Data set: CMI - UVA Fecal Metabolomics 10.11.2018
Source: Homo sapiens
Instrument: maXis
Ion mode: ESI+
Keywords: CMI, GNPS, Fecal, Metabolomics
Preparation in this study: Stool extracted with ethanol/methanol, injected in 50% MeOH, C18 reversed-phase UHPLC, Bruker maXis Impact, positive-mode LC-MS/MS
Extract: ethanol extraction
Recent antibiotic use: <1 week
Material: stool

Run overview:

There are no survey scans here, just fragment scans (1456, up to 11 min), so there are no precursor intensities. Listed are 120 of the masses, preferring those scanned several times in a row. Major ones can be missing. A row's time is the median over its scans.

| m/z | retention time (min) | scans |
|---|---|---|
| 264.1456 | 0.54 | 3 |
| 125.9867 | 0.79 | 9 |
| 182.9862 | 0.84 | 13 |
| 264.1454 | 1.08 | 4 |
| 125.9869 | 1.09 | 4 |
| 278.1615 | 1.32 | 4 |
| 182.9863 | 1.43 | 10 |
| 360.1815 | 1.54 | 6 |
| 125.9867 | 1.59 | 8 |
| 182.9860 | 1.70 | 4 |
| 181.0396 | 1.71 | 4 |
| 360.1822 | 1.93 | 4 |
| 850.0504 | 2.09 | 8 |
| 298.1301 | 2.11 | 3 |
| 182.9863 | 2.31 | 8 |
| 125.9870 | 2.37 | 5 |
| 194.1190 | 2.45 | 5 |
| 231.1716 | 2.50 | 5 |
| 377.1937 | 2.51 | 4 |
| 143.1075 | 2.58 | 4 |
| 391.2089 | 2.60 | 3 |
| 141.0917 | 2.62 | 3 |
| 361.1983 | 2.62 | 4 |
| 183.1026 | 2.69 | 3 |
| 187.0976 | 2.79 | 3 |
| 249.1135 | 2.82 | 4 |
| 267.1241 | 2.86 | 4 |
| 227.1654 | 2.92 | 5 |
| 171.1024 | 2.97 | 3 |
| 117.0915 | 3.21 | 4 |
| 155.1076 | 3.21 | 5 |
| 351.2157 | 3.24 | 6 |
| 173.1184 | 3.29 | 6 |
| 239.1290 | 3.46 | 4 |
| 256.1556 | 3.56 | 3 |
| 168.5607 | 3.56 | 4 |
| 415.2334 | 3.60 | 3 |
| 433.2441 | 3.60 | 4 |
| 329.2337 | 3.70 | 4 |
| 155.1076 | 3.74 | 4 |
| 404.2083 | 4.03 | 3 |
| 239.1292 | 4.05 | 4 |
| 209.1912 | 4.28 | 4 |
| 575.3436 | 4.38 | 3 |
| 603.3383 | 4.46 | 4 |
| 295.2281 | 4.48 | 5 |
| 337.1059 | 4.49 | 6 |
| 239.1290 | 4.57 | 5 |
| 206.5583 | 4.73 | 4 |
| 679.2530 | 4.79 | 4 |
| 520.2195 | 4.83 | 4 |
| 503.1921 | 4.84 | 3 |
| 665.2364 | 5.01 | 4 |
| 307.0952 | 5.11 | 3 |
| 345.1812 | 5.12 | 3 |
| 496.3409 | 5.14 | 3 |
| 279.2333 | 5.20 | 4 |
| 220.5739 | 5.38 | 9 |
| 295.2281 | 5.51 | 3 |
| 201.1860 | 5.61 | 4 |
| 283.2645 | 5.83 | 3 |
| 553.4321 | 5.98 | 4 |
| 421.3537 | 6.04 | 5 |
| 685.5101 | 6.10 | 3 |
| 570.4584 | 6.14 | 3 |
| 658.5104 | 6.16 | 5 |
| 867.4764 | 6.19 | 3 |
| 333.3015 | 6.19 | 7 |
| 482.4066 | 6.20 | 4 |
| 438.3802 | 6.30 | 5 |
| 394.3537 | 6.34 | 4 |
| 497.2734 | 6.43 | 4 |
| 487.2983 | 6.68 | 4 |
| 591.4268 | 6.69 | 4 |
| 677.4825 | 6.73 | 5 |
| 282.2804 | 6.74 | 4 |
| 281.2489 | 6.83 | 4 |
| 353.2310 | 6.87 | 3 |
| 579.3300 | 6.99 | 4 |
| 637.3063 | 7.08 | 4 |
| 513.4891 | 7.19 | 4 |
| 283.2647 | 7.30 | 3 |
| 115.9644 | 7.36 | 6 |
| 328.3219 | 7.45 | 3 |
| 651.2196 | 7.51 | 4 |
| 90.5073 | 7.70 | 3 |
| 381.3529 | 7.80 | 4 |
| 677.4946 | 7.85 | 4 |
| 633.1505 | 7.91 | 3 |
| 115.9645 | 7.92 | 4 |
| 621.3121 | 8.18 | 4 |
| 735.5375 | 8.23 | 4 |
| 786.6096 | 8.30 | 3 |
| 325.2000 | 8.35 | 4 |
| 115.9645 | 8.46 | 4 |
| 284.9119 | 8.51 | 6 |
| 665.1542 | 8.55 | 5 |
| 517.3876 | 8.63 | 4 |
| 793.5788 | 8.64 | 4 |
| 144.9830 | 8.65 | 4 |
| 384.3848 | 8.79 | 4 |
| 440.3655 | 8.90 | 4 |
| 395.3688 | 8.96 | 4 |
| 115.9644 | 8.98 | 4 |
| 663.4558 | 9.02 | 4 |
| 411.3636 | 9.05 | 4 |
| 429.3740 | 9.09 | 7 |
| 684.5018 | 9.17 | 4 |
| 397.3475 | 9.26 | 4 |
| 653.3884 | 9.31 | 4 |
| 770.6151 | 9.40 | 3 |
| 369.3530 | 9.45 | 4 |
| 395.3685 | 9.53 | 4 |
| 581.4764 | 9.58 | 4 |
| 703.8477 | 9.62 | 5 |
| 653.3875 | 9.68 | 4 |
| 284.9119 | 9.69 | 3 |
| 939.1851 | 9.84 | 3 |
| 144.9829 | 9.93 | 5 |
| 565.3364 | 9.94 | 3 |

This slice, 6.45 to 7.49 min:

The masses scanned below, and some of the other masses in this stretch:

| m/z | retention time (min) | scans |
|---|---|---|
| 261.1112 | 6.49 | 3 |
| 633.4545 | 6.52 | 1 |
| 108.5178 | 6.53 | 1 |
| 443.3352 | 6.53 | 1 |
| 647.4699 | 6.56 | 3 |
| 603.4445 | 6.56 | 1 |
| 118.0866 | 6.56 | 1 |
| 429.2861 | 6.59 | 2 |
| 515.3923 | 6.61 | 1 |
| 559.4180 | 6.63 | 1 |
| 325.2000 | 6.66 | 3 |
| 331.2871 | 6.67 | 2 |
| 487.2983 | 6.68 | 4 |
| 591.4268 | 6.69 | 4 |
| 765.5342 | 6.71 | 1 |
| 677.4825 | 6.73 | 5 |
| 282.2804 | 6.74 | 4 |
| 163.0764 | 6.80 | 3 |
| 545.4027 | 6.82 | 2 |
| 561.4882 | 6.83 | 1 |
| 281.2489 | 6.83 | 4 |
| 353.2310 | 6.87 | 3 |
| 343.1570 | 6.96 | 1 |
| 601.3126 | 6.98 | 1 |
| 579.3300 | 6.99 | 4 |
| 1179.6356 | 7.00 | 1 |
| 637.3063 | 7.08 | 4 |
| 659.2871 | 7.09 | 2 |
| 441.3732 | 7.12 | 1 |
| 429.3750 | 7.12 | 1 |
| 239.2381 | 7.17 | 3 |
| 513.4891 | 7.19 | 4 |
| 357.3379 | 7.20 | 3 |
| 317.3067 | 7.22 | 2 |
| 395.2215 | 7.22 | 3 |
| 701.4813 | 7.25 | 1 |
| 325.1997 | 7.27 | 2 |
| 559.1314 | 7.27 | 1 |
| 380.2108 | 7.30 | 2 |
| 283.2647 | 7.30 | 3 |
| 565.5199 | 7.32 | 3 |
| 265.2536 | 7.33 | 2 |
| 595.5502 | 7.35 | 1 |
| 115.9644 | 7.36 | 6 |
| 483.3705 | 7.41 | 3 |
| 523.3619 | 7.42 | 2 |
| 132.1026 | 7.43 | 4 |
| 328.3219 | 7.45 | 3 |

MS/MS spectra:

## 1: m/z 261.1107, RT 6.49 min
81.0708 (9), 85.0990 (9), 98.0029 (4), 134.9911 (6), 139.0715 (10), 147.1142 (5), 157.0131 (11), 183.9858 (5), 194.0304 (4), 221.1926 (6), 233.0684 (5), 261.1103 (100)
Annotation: Best ion formula, uncertain: C13H18NaO4+. This scan alone may not settle the call.

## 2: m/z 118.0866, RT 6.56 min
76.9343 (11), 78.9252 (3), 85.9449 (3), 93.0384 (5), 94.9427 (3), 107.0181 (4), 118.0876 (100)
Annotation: Composition C5H12NO2+; not identified further.

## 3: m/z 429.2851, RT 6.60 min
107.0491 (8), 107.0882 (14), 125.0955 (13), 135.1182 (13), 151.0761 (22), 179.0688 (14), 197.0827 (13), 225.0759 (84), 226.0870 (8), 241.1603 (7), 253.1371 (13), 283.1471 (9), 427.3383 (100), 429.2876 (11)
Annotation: Low-mass fragments fit 135.1182 C10H15+.

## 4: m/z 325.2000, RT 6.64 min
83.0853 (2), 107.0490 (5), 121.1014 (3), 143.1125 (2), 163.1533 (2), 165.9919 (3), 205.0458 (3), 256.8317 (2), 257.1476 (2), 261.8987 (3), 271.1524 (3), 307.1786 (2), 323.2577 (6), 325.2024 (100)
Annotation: Low-mass fragments fit 121.1014 C9H13+, 83.0853 C6H11+.

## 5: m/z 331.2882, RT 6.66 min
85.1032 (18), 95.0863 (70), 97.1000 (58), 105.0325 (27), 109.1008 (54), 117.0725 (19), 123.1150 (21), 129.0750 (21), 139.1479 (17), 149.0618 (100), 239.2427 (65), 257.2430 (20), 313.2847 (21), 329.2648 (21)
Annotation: Low-mass fragments fit 139.1479 C10H19+, 95.0863 C7H11+.

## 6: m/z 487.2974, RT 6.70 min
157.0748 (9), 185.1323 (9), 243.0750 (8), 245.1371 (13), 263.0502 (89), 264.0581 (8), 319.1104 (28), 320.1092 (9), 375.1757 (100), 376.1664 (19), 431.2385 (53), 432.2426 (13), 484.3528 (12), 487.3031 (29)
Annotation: Best ion formula, uncertain: C29H44O4P+.

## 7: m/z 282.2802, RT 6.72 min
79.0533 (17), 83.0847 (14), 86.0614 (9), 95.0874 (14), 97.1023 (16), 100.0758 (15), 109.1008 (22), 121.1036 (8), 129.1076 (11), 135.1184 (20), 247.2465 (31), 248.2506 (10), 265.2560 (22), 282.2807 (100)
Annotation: Composition C18H36NO+; not identified further.

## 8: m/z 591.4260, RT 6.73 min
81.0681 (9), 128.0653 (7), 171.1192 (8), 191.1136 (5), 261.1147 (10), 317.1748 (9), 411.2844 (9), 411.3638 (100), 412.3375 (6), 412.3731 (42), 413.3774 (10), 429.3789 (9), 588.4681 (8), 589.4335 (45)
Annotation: Best ion formula, uncertain: C35H59O7+.
Assigned peaks: m/z 412.3731 C29H48O+•; m/z 411.3638 C29H47O+; m/z 317.1748 C19H25O4+
Candidates for C35H58O7 [M+H]+, with the chance of each: CCC(CCC(C)C1CCC2C3C(=O)C=C4CC(OC5OC(CO)C(O)C(O)C5O)CCC4(C)C3CCC12C)C(C)C (0.10); other (0.90)

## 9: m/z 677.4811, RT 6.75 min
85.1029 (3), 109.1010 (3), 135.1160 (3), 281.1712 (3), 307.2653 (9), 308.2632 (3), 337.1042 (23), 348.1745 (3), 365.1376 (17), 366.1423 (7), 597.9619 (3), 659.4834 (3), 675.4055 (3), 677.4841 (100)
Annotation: Low-mass fragments fit 109.1010 C8H13+.

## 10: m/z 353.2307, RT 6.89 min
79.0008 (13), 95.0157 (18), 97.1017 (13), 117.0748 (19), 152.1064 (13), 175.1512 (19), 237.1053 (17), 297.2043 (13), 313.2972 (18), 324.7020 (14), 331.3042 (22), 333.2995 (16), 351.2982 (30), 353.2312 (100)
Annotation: Low-mass fragments fit 97.1017 C7H13+.

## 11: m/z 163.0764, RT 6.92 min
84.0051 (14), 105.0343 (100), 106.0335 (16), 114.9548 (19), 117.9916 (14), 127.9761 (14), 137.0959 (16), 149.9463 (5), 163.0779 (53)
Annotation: Tentative formulas, best first: C10H11O2+ 0.40.

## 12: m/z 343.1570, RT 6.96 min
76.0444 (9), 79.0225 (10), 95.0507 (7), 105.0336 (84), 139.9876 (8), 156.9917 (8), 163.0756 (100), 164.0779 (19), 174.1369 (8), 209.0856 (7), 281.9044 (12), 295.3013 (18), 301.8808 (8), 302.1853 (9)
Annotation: Best ion formula, uncertain: C18H20FN4O2+.
Assigned peaks: m/z 163.0756 C10H11O2+; m/z 95.0507 C3H8FO2+

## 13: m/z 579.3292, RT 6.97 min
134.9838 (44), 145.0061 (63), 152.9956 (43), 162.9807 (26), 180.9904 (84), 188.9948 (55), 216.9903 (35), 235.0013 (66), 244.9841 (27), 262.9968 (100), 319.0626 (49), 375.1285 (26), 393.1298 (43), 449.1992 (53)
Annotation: Best ion formula, uncertain: C28H52O10P+.
Assigned peaks: m/z 393.1298 C16H26O9P+; m/z 244.9841 C8H6O7P+; m/z 216.9903 C7H6O6P+; m/z 188.9948 C6H6O5P+; m/z 180.9904 C4H6O6P+; m/z 152.9956 C3H6O5P+; m/z 145.0061 C5H6O3P+; m/z 134.9838 C3H4O4P+

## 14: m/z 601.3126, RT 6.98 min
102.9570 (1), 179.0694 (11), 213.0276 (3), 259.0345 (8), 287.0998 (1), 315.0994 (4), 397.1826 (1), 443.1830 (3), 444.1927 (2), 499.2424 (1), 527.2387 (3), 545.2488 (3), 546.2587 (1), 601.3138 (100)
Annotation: Likely formula C28H51O10P ([M+Na]+, ion C28H51NaO10P+). This ion alone may not settle the call.
Assigned peaks: m/z 601.3138 C28H51NaO10P+ (precursor); m/z 545.2488 C24H43NaO10P+; m/z 527.2387 C24H41NaO9P+; m/z 443.1830 C19H33NaO8P+; m/z 259.0345 C8H13NaO6P+; m/z 213.0276 C7H11NaO4P+; m/z 102.9570 C2O3P+

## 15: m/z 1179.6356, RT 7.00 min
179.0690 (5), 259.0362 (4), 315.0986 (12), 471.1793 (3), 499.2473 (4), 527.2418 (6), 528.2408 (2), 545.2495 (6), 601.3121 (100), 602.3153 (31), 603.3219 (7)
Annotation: Elutes with scan 14, and the two masses fit one molecule, C28H51O10P, as [M+Na]+ there and [2M+Na]+ here. The ion is then C56H102NaO20P2+.

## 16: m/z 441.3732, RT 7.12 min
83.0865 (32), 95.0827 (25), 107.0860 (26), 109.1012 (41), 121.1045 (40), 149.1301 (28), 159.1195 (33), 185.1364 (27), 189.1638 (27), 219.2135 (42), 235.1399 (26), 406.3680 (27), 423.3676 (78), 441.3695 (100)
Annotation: Composition C30H49O2+; not identified further. Some main peaks are unassigned, so the spectrum may be mixed.

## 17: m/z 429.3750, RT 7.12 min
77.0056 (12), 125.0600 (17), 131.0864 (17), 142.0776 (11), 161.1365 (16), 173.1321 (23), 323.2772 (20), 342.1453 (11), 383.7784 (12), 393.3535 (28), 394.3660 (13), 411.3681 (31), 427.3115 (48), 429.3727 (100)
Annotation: Best ion formula, uncertain: C29H49O2+. This scan alone may not settle the call.

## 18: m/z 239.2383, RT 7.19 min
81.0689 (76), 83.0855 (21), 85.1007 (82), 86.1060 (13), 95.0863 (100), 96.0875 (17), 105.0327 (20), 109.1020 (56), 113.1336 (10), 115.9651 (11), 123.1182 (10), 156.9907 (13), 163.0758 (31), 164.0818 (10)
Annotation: Composition C16H31O+; not identified further. Likely class: Fatty Acyls.
Assigned peaks: m/z 123.1182 C9H15+; m/z 113.1336 C8H17+; m/z 109.1020 C8H13+; m/z 95.0863 C7H11+; m/z 85.1007 C6H13+; m/z 83.0855 C6H11+; m/z 81.0689 C6H9+

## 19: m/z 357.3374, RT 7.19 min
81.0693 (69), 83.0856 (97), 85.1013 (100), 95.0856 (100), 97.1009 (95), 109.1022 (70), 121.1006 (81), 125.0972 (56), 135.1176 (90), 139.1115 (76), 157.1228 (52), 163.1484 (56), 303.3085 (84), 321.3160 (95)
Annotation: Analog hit: 16-hydroxypalmitic acid | O=C(O)CCCCCCCCCCCCCCCO | [M+H]+ | delta +84.0939 | +C6H12. Formula C22H44O3, [M+H]+. Treat the relationship as a lead only.
Assigned peaks: m/z 321.3160 C22H41O+; m/z 163.1484 C12H19+; m/z 157.1228 C9H17O2+; m/z 139.1115 C9H15O+; m/z 135.1176 C10H15+; m/z 125.0972 C8H13O+; m/z 121.1006 C9H13+; m/z 109.1022 C8H13+; m/z 97.1009 C7H13+; m/z 95.0856 C7H11+; m/z 85.1013 C6H13+; m/z 83.0856 C6H11+; m/z 81.0693 C6H9+

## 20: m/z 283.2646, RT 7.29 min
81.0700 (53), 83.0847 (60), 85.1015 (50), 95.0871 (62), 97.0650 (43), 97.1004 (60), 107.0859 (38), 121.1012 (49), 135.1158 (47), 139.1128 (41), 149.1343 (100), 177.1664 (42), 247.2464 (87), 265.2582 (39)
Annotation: Composition C18H35O2+; not identified further. Possibly formed in the source.

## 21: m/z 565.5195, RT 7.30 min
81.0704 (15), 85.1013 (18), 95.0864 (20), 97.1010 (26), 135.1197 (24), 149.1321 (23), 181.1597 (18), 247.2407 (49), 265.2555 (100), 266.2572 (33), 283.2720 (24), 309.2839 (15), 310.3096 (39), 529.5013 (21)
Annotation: Composition C36H69O4+; not identified further. Some main peaks are unassigned, so the spectrum may be mixed.

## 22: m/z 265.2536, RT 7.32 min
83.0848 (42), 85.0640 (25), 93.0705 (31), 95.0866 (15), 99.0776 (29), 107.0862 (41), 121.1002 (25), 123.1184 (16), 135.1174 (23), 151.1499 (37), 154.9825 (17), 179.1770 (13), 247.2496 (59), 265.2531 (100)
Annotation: Composition C18H33O+; not identified further. Possibly formed in the source.

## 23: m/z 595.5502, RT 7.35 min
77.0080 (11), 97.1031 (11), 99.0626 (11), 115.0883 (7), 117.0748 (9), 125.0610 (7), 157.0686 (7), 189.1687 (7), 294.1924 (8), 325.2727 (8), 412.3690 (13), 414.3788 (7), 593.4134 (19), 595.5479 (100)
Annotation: Low-mass fragments fit 125.0610 C7H9O2+.

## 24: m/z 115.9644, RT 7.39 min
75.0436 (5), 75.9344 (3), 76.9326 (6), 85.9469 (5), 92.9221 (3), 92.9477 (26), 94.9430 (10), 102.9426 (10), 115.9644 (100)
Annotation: Reads as inorganic or metal-containing ion.

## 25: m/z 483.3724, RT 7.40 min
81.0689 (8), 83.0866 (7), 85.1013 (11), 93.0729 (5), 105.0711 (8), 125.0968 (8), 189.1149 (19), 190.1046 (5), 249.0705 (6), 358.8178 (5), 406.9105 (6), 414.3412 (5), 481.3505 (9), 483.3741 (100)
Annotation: Low-mass fragments fit 105.0711 C8H9+, 85.1013 C6H13+, 83.0866 C6H11+.

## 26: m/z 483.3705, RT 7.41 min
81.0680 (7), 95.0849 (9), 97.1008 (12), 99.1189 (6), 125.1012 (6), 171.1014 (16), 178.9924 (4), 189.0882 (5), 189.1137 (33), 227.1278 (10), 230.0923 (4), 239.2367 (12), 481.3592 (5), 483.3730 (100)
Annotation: Low-mass fragments fit 97.1008 C7H13+.

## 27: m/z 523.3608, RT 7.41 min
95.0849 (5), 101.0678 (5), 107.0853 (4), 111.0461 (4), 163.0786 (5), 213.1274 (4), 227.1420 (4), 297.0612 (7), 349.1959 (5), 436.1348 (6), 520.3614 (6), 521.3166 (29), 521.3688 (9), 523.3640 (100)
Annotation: Best ion formula, uncertain: C28H52NaO7+. This scan alone may not settle the call.

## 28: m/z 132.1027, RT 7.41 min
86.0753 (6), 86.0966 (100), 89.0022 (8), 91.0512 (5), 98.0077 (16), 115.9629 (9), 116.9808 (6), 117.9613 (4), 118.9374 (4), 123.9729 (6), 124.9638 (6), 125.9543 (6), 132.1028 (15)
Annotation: [M+H]+ of C6H13NO2; a weak lead is Leucine, CC(C)CC(N)C(=O)O or something close to it. Likely class: Carboxylic acids and derivatives.
Assigned peaks: m/z 132.1028 C6H14NO2+ (precursor); m/z 86.0966 C5H12N+

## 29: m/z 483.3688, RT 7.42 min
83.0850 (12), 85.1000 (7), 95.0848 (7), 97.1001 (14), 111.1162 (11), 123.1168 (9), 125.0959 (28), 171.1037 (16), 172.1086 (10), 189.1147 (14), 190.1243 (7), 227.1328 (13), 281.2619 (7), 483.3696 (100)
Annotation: Best ion formula, uncertain: C28H51O6+. This ion alone may not settle the call.

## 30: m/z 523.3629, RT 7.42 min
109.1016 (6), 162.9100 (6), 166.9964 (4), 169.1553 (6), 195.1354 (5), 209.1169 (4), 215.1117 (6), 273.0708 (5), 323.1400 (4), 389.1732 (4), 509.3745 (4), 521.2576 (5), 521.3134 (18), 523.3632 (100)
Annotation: Best ion formula, uncertain: C28H52NaO7+. This scan alone may not settle the call.

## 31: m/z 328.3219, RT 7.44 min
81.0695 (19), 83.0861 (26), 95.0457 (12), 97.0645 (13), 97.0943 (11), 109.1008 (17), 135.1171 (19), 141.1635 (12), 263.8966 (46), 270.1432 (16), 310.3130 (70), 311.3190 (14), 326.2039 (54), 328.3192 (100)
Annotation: Composition C20H42NO2+; not identified further.

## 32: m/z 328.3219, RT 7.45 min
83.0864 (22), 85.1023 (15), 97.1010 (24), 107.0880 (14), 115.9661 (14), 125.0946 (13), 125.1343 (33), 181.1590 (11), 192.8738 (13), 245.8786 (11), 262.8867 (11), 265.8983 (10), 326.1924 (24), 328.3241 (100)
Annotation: Best ion formula, uncertain: C20H42NO2+.

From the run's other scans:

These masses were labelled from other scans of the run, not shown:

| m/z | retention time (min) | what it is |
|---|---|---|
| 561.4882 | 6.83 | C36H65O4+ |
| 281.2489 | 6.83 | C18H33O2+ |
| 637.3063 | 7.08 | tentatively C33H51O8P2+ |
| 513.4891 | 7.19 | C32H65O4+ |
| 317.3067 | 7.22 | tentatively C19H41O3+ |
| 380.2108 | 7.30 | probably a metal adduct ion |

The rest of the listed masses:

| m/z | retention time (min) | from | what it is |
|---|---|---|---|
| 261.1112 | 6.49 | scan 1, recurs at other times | tentatively C13H18NaO4+ (perhaps background, or a peak's tail) |
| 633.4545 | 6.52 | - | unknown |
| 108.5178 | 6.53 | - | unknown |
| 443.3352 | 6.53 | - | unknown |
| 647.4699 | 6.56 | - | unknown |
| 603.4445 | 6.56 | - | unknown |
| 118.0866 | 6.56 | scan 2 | probably C5H12NO2+ |
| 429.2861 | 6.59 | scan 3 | unknown |
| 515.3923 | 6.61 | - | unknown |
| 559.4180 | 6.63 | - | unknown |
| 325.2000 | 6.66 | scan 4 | unknown |
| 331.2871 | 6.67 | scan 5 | unknown |
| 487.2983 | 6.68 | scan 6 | tentatively C29H44O4P+ |
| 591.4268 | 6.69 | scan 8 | tentatively C35H59O7+ |
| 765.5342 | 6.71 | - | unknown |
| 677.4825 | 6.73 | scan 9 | unknown |
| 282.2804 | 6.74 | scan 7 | probably C18H36NO+ |
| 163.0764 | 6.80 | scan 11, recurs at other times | unknown (perhaps background, or a peak's tail) |
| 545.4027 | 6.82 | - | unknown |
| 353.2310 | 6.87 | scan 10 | unknown |
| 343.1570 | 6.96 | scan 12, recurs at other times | tentatively C18H20FN4O2+ (perhaps background, or a peak's tail) |
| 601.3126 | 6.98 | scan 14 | probably C28H51O10P [M+Na]+ |
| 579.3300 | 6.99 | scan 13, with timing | probably [M+H]+ of the molecule that gives 601.3126 (C28H51O10P) |
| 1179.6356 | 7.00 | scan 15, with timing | probably [2M+Na]+ of the molecule that gives 601.3126 (C28H51O10P) |
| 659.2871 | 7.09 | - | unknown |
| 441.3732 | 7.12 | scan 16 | probably C30H49O2+ (the spectrum may be mixed) |
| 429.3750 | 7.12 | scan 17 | tentatively C29H49O2+ |
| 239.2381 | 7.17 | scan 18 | C16H31O+ |
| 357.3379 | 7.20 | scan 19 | probably C22H44O3 [M+H]+ |
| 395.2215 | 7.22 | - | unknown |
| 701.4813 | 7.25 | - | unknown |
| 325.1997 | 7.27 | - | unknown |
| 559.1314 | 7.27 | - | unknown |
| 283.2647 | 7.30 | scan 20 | probably C18H35O2+ |
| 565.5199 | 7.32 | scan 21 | probably C36H69O4+ (the spectrum may be mixed) |
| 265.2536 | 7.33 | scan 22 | probably C18H33O+ |
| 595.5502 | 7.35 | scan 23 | unknown |
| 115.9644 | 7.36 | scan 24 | probably an inorganic or metal-containing ion |
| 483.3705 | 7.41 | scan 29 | tentatively C28H51O6+ |
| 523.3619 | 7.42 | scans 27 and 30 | tentatively C28H52NaO7+ |
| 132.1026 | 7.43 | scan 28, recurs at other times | tentatively Leucine or an isomer, C6H13NO2 [M+H]+ (perhaps background, or a peak's tail) |
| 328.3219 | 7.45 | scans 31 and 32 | probably C20H42NO2+ |

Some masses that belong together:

- At 6.98 min, 3 masses probably come from one molecule, C28H51O10P: 601.3126 [M+Na]+, 579.3300 [M+H]+ and 1179.6356 [2M+Na]+.